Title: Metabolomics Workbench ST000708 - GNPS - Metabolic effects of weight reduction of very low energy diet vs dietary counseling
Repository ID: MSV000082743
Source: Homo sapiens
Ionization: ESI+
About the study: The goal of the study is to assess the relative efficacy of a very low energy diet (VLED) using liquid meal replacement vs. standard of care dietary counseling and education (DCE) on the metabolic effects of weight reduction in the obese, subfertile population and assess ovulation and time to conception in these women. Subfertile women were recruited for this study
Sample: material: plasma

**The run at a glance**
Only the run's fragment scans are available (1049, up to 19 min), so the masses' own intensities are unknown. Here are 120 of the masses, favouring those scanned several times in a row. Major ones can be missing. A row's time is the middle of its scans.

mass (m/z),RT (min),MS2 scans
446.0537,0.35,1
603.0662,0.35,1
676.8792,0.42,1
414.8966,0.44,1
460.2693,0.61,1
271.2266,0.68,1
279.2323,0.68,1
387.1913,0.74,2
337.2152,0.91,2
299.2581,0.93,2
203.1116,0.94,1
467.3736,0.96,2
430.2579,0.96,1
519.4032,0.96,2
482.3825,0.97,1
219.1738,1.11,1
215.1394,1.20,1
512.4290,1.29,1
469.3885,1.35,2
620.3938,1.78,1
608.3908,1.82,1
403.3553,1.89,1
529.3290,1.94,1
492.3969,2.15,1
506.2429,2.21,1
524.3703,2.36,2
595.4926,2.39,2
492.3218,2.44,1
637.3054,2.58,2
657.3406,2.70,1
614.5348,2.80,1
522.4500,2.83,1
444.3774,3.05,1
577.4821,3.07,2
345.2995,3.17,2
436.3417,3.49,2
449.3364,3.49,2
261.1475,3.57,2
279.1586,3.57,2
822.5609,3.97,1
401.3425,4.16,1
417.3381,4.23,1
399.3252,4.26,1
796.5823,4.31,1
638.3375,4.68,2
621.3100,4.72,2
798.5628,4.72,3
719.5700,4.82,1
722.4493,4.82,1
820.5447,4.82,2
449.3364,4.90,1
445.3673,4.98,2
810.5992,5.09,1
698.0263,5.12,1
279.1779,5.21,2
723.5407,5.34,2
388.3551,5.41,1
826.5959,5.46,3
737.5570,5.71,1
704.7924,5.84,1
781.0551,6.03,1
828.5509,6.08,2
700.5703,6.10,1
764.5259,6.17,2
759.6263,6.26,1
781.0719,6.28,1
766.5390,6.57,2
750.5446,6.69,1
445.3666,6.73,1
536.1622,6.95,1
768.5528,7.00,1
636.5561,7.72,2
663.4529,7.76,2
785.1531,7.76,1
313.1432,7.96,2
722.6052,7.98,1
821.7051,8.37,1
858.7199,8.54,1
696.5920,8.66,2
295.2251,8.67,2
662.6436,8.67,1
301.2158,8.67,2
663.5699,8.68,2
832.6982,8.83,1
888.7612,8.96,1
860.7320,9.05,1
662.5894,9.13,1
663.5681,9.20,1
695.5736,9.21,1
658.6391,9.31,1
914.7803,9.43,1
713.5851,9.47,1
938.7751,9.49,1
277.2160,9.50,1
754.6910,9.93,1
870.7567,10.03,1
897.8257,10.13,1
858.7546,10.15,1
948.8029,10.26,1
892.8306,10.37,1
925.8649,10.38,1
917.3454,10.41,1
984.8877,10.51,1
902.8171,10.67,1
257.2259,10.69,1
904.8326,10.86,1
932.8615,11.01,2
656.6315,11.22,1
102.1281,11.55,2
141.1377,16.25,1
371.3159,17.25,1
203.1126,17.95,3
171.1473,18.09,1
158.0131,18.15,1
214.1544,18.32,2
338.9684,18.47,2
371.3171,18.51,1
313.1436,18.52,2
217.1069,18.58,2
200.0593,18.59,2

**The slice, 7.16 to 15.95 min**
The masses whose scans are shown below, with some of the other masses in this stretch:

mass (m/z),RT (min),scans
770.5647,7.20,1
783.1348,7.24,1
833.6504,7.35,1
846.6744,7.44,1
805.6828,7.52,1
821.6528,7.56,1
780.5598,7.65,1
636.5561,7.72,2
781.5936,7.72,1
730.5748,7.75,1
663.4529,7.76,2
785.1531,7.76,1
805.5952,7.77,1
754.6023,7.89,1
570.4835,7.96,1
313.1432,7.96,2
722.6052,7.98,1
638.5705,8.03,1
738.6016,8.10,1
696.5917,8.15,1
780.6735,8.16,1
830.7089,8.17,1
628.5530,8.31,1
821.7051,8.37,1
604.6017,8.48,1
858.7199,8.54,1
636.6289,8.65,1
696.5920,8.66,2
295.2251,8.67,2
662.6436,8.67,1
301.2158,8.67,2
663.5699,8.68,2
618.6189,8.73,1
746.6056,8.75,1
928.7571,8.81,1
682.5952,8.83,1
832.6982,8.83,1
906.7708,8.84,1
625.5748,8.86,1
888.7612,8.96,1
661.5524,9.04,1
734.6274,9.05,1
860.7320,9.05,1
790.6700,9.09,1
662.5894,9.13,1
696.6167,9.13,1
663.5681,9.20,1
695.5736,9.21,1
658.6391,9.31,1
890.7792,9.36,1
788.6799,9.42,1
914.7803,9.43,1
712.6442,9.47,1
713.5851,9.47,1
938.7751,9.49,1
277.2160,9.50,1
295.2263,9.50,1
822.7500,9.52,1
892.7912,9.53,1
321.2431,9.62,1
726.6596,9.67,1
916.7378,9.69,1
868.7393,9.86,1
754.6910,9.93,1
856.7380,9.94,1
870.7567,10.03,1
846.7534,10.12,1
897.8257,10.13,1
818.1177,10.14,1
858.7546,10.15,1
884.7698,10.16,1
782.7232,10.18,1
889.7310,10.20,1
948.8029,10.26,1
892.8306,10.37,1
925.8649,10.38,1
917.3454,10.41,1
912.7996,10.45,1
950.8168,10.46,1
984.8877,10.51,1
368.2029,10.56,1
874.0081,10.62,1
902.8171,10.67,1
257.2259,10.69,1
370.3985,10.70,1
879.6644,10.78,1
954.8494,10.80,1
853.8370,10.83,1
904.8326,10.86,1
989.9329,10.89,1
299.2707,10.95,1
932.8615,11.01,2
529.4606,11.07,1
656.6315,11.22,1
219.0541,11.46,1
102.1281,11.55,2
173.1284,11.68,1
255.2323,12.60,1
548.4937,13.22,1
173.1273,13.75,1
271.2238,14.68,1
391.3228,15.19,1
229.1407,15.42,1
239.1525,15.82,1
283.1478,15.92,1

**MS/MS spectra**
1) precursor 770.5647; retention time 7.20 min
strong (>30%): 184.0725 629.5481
Tentative composition C43H81NO8P+.
Annotated peaks:
184.0725: C5H15NO4P+
629.5481: C41H73O4+ (loss of C2H8NO4P)

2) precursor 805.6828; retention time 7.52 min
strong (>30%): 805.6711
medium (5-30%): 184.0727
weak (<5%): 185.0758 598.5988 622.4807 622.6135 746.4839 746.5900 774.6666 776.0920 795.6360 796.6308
Probably SM 40:0;O3, C45H93N2O7P, as [M+H]+.
Annotated peaks:
184.0727: C5H15NO4P+
622.4807: C33H69NO7P+ (loss of C12H25N)
622.6135: C40H80NO3+ (loss of C5H14NO4P)
805.6711: C45H94N2O7P+ precursor

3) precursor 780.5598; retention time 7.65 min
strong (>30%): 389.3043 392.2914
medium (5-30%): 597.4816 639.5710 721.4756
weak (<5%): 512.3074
C44H79NO8P+; most likely C44H78NO8P as [M+H]+. No structure assigned.
Annotated peaks:
389.3043: C25H41O3+
392.2914: C20H43NO4P+
639.5710: C43H75O3+ (loss of CH4NO5P)
721.4756: C41H70O8P+ (loss of C3H9N)

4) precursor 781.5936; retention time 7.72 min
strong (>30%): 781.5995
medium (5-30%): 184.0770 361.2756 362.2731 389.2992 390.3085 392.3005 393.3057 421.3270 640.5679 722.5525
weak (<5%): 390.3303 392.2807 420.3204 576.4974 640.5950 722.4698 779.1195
Tentative composition C45H83NO7P+. The selected precursor is its M+1 isotope peak.

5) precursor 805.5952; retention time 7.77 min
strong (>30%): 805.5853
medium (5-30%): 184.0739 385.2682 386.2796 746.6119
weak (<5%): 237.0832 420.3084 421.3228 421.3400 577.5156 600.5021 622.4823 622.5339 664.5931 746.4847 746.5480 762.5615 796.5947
Tentative composition C47H83NO7P+. The selected precursor is its M+1 isotope peak.

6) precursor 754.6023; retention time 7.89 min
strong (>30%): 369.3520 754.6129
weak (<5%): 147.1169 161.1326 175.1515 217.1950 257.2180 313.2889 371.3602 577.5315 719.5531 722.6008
Low-mass fragments fit 161.1326 C12H17+, 147.1169 C11H15+.

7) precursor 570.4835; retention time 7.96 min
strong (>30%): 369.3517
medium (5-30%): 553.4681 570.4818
Tentative composition C35H65NNaO3+. This ion alone may not settle the call.
Annotated peaks:
369.3517: C27H45+
570.4818: C35H65NNaO3+ precursor

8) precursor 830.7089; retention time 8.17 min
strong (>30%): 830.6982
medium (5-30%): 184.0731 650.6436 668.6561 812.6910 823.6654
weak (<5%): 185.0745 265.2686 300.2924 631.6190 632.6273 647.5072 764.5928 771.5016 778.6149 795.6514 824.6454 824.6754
Mass differences fit C6H10O5 to 668.6561, C6H12O6 to 650.6436.

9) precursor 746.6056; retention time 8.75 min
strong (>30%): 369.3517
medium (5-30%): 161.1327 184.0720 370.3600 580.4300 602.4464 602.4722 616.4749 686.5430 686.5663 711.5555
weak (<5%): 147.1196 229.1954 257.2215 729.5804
Probably CE 22:6;O2, C49H76O4, as [M+NH4]+.
Annotated peaks:
161.1327: C12H17+
229.1954: C17H25+
369.3517: C27H45+
616.4749: C41H62NO3+ (loss of C8H18O)
686.5663: C47H74O3+•
729.5804: C49H77O4+ (loss of NH3)

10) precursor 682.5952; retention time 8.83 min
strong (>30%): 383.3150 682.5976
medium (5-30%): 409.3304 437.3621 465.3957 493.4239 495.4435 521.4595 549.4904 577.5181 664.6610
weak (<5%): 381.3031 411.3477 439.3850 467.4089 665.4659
The ion is C41H80NO6+. Likely class: Glycerolipids.
Annotated peaks:
383.3150: C23H43O4+
409.3304: C25H45O4+
411.3477: C25H47O4+
437.3621: C27H49O4+
465.3957: C29H53O4+
467.4089: C29H55O4+
493.4239: C31H57O4+ (loss of C10H23NO2)
495.4435: C31H59O4+ (loss of C10H21NO2)
577.5181: C37H69O4+ (loss of C4H11NO2)
682.5976: C41H80NO6+ precursor

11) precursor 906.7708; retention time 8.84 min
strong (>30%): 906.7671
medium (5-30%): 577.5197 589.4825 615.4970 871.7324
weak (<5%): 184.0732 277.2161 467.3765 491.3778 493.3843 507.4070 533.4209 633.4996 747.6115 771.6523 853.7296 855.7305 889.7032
Tentative: TG 52:3;O2 (C55H100O8, [M+NH4]+). (triacylglycerol).
Annotated peaks:
277.2161: C18H29O2+
493.3843: C37H49+
533.4209: C33H57O5+
577.5197: C37H69O4+
589.4825: C37H65O5+
853.7296: C55H97O6+ (loss of 2 H2O + NH3)
906.7671: C55H104NO8+ precursor

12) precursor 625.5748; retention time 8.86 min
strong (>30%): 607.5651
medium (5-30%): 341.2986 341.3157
Tentative composition C39H77O5+.
Annotated peaks:
607.5651: C39H75O4+ (loss of H2O)

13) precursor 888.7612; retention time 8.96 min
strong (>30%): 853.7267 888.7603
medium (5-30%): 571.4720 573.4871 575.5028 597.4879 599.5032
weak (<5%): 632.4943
C55H102NO7+; most likely C55H98O7 as [M+NH4]+. No structure assigned. Likely class: Glycerolipids.
Annotated peaks:
571.4720: C37H63O4+
573.4871: C37H65O4+
575.5028: C37H67O4+
599.5032: C39H67O4+
853.7267: C55H97O6+ (loss of H2O + NH3)
888.7603: C55H102NO7+ precursor

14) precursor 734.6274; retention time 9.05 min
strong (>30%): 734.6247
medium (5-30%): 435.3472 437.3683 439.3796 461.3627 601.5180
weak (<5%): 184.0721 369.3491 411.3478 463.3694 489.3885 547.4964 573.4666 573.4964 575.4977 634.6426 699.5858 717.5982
The ion is C45H84NO6+.
Annotated peaks:
411.3478: C25H47O4+
435.3472: C27H47O4+
439.3796: C27H51O4+
461.3627: C29H49O4+
547.4964: C35H65NO3+•
601.5180: C39H69O4+ (loss of C6H15NO2)
717.5982: C45H81O6+ (loss of NH3)
734.6247: C45H84NO6+ precursor

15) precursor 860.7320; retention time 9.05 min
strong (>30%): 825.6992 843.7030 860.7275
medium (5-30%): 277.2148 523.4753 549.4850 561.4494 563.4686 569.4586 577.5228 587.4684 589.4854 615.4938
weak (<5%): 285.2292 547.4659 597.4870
The ion is C53H98NO7+. Likely class: Glycerolipids.
Annotated peaks:
277.2148: C18H29O2+
523.4753: C36H61NO+•
549.4850: C35H65O4+
561.4494: C35H61O5+
563.4686: C35H63O5+
587.4684: C37H63O5+
589.4854: C37H65O5+
825.6992: C53H93O6+ (loss of H2O + NH3)
843.7030: C53H95O7+ (loss of NH3)
860.7275: C53H98NO7+ precursor

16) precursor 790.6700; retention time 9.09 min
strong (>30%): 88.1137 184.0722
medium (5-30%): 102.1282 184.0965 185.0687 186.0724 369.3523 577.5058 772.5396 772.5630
ether phosphatidylcholine; PC O-37:0; C45H92NO7P; [M+H]+.
Annotated peaks:
102.1282: C6H16N+
184.0722: C5H15NO4P+
184.0965: C9H14NO3+
369.3523: C27H45+

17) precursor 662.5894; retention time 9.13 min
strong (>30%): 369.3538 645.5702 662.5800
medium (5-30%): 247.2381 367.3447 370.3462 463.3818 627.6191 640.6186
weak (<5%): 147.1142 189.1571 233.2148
Level 3: CE 18:4 | C45H72O2 | [M+NH4]+. The chain is known only by its carbons and double bonds.
Annotated peaks:
370.3462: C26H44N+
662.5800: C45H76NO2+ precursor

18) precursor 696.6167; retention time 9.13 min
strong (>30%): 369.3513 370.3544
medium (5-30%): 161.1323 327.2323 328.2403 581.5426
Tentative composition C42H82NO6+.
Annotated peaks:
161.1323: C12H17+
327.2323: C22H31O2+
369.3513: C27H45+

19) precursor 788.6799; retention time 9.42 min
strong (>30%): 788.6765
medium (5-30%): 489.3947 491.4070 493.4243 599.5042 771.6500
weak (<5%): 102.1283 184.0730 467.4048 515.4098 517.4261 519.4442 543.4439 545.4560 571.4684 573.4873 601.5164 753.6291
The ion is C49H90NO6+. Likely class: Glycerolipids.
Annotated peaks:
489.3947: C31H53O4+
491.4070: C31H55O4+
493.4243: C31H57O4+
515.4098: C33H55O4+
517.4261: C33H57O4+
545.4560: C35H61O4+
571.4684: C37H63O4+
573.4873: C37H65O4+
599.5042: C39H67O4+ (loss of C10H23NO2)
601.5164: C39H69O4+ (loss of C10H21NO2)
771.6500: C49H87O6+ (loss of NH3)
788.6765: C49H90NO6+ precursor

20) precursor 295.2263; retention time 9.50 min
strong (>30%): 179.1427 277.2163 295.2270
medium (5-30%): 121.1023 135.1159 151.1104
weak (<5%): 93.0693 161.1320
Lipid FA 18:3;O (C18H30O3, [M+H]+), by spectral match. Compound class: fatty acid.
Annotated peaks:
93.0693: C7H9+
135.1159: C10H15+ (loss of C8H16O3)
161.1320: C12H17+ (loss of C6H14O3)
179.1427: C12H19O+ (loss of C6H12O2)
277.2163: C18H29O2+ (loss of H2O)
295.2270: C18H31O3+ precursor

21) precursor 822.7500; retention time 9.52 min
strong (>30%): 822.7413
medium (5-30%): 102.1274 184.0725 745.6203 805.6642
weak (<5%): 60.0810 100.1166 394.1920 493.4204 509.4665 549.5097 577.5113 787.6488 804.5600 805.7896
Low-mass fragments fit 102.1274 C6H16N+, 60.0810 C3H10N+.

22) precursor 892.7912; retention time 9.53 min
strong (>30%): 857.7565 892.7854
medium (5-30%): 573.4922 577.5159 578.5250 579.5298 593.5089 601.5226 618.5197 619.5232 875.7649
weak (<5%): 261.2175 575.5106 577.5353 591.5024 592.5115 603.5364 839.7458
Mass differences fit NH3 to 875.7649, H2O + NH3 to 857.7565.

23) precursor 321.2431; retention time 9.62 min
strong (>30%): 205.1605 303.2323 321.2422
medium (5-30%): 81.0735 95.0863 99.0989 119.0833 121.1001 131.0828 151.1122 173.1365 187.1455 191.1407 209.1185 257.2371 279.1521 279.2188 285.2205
The ion is C20H33O3+.

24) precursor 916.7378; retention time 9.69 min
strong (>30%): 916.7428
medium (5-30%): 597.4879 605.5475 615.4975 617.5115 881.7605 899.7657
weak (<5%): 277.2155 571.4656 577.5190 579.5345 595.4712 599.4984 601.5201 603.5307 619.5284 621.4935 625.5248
[M+NH4]+ of TG 56:10, C59H94O6 (rule-based lipid annotation).
Annotated peaks:
277.2155: C18H29O2+
577.5190: C37H69O4+
579.5345: C37H71O4+
595.4712: C39H63O4+
597.4879: C39H65O4+
601.5201: C39H69O4+
603.5307: C39H71O4+
605.5475: C39H73O4+
615.4975: C39H67O5+
617.5115: C39H69O5+
619.5284: C39H71O5+
916.7428: C59H98NO6+ precursor

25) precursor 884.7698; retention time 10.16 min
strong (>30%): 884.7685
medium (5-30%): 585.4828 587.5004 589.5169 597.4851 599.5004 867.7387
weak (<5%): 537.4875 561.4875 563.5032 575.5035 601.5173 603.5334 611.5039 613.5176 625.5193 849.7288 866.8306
Lipid: TG 53:5 (C56H98O6, [M+NH4]+).
Annotated peaks:
537.4875: C34H65O4+
561.4875: C36H65O4+
563.5032: C36H67O4+
575.5035: C37H67O4+
587.5004: C38H67O4+
589.5169: C38H69O4+
597.4851: C39H65O4+
599.5004: C39H67O4+
601.5173: C39H69O4+
603.5334: C39H71O4+
611.5039: C40H67O4+
613.5176: C40H69O4+
625.5193: C41H69O4+
849.7288: C56H97O5+ (loss of H2O + NH3)
867.7387: C56H99O6+ (loss of NH3)
884.7685: C56H102NO6+ precursor

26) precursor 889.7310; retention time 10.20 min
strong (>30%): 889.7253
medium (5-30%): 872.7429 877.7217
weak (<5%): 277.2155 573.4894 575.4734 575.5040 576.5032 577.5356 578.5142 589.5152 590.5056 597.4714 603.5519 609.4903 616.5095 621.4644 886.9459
Appears at about the same time as scan 25, and the two masses fit one molecule, C56H98O6, as [M+NH4]+ there and [M+Na]+ here. That would make the ion C56H98NaO6+.
Annotated peaks:
277.2155: C18H29O2+
573.4894: C37H65O4+
577.5356: C41H69O+
609.4903: C40H65O4+
889.7253: C56H98NaO6+ precursor

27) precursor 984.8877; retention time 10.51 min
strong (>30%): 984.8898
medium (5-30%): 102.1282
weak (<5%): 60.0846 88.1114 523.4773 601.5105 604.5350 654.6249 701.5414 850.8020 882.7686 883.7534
Tentative composition C63H116NO6+. The selected precursor is its M+2 isotope peak.

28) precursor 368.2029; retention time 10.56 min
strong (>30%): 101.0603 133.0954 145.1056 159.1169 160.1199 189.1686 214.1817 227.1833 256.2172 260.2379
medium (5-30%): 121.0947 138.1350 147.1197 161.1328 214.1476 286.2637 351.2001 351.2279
Mass differences fit C2H8NO4P to 227.1833. Low-mass fragments fit 161.1328 C12H17+, 159.1169 C12H15+, 101.0603 C5H9O2+.

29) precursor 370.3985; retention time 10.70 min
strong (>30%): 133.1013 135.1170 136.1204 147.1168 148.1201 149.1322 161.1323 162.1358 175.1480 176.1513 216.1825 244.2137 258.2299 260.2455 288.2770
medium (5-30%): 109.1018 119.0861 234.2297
Low-mass fragments fit 161.1323 C12H17+, 149.1322 C11H17+, 147.1168 C11H15+, 135.1170 C10H15+, 133.1013 C10H13+, 119.0861 C9H11+, 109.1018 C8H13+.

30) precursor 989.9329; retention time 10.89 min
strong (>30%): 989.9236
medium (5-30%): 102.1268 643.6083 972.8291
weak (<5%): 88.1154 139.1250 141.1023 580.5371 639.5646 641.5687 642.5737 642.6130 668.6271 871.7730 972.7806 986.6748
Tentative composition C63H122NO6+. The selected precursor is its M+1 isotope peak.

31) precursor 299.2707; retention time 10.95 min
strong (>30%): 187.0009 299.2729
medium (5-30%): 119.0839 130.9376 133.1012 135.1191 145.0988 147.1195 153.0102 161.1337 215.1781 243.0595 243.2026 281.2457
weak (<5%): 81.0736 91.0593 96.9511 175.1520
No confident match or formula.

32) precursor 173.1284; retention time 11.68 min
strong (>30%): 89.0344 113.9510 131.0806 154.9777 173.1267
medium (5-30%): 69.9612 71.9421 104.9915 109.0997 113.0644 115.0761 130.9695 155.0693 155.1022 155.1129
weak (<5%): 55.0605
Mass differences fit C3H6 to 131.0806. Low-mass fragments fit 131.0806 C5H11N2O2+, 115.0761 C6H11O2+.

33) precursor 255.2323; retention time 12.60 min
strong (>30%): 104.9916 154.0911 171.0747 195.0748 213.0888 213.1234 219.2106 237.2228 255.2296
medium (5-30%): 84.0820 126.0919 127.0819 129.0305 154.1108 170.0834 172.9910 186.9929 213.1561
Mass differences fit H2O to 237.2228, 2 H2O to 219.2106.

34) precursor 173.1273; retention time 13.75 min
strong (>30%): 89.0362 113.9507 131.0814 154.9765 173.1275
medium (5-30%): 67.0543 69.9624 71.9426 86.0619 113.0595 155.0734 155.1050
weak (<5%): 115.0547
Tentative composition C8H17N2O2+.

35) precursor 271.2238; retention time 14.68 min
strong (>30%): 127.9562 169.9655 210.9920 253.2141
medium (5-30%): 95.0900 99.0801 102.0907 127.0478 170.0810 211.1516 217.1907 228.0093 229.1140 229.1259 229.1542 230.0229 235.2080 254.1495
Mass differences fit H2O to 253.2141.

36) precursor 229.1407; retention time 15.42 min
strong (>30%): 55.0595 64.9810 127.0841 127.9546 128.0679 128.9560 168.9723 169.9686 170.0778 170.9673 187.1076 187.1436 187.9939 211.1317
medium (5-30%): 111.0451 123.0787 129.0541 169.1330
Not annotated.

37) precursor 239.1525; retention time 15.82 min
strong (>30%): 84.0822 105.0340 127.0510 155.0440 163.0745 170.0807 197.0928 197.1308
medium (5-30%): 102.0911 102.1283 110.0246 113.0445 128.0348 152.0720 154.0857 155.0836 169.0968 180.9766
Low-mass fragments fit 110.0246 C5H4NO2+, 102.1283 C6H16N+.

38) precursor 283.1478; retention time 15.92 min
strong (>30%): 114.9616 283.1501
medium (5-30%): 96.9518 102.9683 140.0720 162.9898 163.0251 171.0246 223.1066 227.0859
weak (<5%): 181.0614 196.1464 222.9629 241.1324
Tentative composition C12H28O3PS+.
Annotated peaks:
114.9616: H4O3PS+ (loss of C12H24)
171.0246: C4H12O3PS+ (loss of C8H16)
227.0859: C8H20O3PS+ (loss of C4H8)
283.1501: C12H28O3PS+ precursor

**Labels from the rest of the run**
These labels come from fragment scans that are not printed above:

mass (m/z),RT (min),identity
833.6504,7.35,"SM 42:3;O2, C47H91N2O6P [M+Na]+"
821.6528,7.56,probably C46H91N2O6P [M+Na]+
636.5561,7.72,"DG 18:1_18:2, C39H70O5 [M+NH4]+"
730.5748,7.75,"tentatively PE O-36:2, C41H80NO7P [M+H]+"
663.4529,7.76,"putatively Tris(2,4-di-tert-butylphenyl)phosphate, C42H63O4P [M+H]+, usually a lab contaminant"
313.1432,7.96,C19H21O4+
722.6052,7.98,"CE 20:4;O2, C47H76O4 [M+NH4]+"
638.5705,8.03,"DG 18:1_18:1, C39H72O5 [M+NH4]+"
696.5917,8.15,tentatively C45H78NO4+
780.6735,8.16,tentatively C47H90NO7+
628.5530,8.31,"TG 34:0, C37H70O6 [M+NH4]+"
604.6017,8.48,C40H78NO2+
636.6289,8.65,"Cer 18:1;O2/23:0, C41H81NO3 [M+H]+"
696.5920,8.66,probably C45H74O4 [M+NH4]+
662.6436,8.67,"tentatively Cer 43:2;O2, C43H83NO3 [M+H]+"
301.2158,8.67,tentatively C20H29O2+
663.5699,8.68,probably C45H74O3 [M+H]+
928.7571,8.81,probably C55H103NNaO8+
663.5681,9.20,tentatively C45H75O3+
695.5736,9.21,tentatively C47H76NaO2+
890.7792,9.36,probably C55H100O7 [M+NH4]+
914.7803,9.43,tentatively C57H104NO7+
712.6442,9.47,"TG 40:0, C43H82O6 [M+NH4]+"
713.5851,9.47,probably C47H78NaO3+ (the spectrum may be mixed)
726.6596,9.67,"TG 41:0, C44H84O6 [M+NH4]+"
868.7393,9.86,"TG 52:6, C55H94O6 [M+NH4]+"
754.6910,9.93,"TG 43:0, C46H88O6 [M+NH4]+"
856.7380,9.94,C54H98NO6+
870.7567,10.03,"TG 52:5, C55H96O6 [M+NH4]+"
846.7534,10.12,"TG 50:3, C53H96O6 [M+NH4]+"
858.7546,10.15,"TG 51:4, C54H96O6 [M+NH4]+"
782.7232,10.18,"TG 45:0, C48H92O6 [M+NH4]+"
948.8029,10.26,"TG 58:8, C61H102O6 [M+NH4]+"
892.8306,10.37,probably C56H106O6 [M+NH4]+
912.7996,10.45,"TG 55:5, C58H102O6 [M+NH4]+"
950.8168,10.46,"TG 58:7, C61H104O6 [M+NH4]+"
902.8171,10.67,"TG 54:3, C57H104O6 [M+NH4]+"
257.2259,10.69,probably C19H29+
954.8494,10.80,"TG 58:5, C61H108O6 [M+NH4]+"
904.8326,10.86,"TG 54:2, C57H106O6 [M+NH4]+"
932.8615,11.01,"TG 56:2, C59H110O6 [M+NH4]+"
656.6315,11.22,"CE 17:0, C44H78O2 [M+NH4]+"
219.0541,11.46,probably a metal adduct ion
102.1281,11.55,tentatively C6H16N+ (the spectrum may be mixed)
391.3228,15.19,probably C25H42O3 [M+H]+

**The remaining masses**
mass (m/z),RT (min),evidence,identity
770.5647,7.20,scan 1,tentatively C43H81NO8P+
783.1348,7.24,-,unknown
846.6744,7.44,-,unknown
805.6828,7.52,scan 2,"likely SM 40:0;O3, C45H93N2O7P [M+H]+"
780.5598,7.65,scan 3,probably C44H78NO8P [M+H]+
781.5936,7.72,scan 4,perhaps an isotope peak of C45H83NO7P+
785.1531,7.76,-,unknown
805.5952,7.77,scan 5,perhaps an isotope peak of C47H83NO7P+
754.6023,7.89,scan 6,unknown
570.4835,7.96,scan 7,tentatively C35H65NNaO3+
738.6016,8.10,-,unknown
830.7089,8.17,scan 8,unknown
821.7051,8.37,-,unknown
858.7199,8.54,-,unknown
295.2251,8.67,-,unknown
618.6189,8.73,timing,probably [M+H-H2O]+ of the molecule that gives 636.6289 (Cer 18:1;O2/23:0)
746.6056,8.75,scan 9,"likely CE 22:6;O2, C49H76O4 [M+NH4]+"
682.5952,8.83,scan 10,C41H80NO6+
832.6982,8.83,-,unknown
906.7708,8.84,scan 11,"tentatively TG 52:3;O2 or an isomer, C55H100O8 [M+NH4]+"
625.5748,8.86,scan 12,tentatively C39H77O5+
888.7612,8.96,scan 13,probably C55H98O7 [M+NH4]+
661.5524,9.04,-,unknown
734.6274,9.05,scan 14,C45H84NO6+
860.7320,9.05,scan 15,C53H98NO7+
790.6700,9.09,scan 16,"PC O-37:0, C45H92NO7P [M+H]+"
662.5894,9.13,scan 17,"CE 18:4, C45H72O2 [M+NH4]+"
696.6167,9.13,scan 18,tentatively C42H82NO6+
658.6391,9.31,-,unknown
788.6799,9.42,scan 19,C49H90NO6+
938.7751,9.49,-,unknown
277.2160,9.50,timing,probably [M+H-H2O]+ of the molecule that gives 295.2263 (putatively FA 18:3;O)
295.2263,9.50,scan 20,"putatively FA 18:3;O, C18H30O3 [M+H]+"
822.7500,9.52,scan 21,unknown
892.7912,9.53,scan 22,unknown
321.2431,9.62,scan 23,probably C20H33O3+
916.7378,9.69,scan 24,"TG 56:10, C59H94O6 [M+NH4]+"
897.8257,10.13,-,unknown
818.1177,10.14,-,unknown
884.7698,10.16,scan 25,"TG 53:5, C56H98O6 [M+NH4]+"
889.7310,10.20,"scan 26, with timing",probably [M+Na]+ of the molecule that gives 884.7698 (TG 53:5)
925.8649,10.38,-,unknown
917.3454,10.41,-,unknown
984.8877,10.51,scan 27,perhaps an isotope peak of C63H116NO6+
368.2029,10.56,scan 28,unknown
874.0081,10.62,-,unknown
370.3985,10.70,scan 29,unknown
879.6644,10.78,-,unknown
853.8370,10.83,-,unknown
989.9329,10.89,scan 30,perhaps an isotope peak of C63H122NO6+
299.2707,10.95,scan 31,unknown
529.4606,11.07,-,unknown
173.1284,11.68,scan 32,unknown
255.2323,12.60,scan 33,unknown
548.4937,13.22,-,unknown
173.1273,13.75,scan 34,tentatively C8H17N2O2+
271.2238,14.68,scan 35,unknown
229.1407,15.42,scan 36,unknown
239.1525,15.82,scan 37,unknown
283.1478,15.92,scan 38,tentatively C12H28O3PS+

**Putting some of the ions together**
- At 8.65 min, 2 masses probably come from one molecule, Cer 18:1;O2/23:0 (C41H81NO3): 636.6289 [M+H]+ and 618.6189 [M+H-H2O]+.
- At 9.50 min, 2 masses probably come from one molecule, putatively FA 18:3;O (C18H30O3): 295.2263 [M+H]+ and 277.2160 [M+H-H2O]+.
- At 10.16 min, 2 masses probably come from one molecule, TG 53:5 (C56H98O6): 884.7698 [M+NH4]+ and 889.7310 [M+Na]+.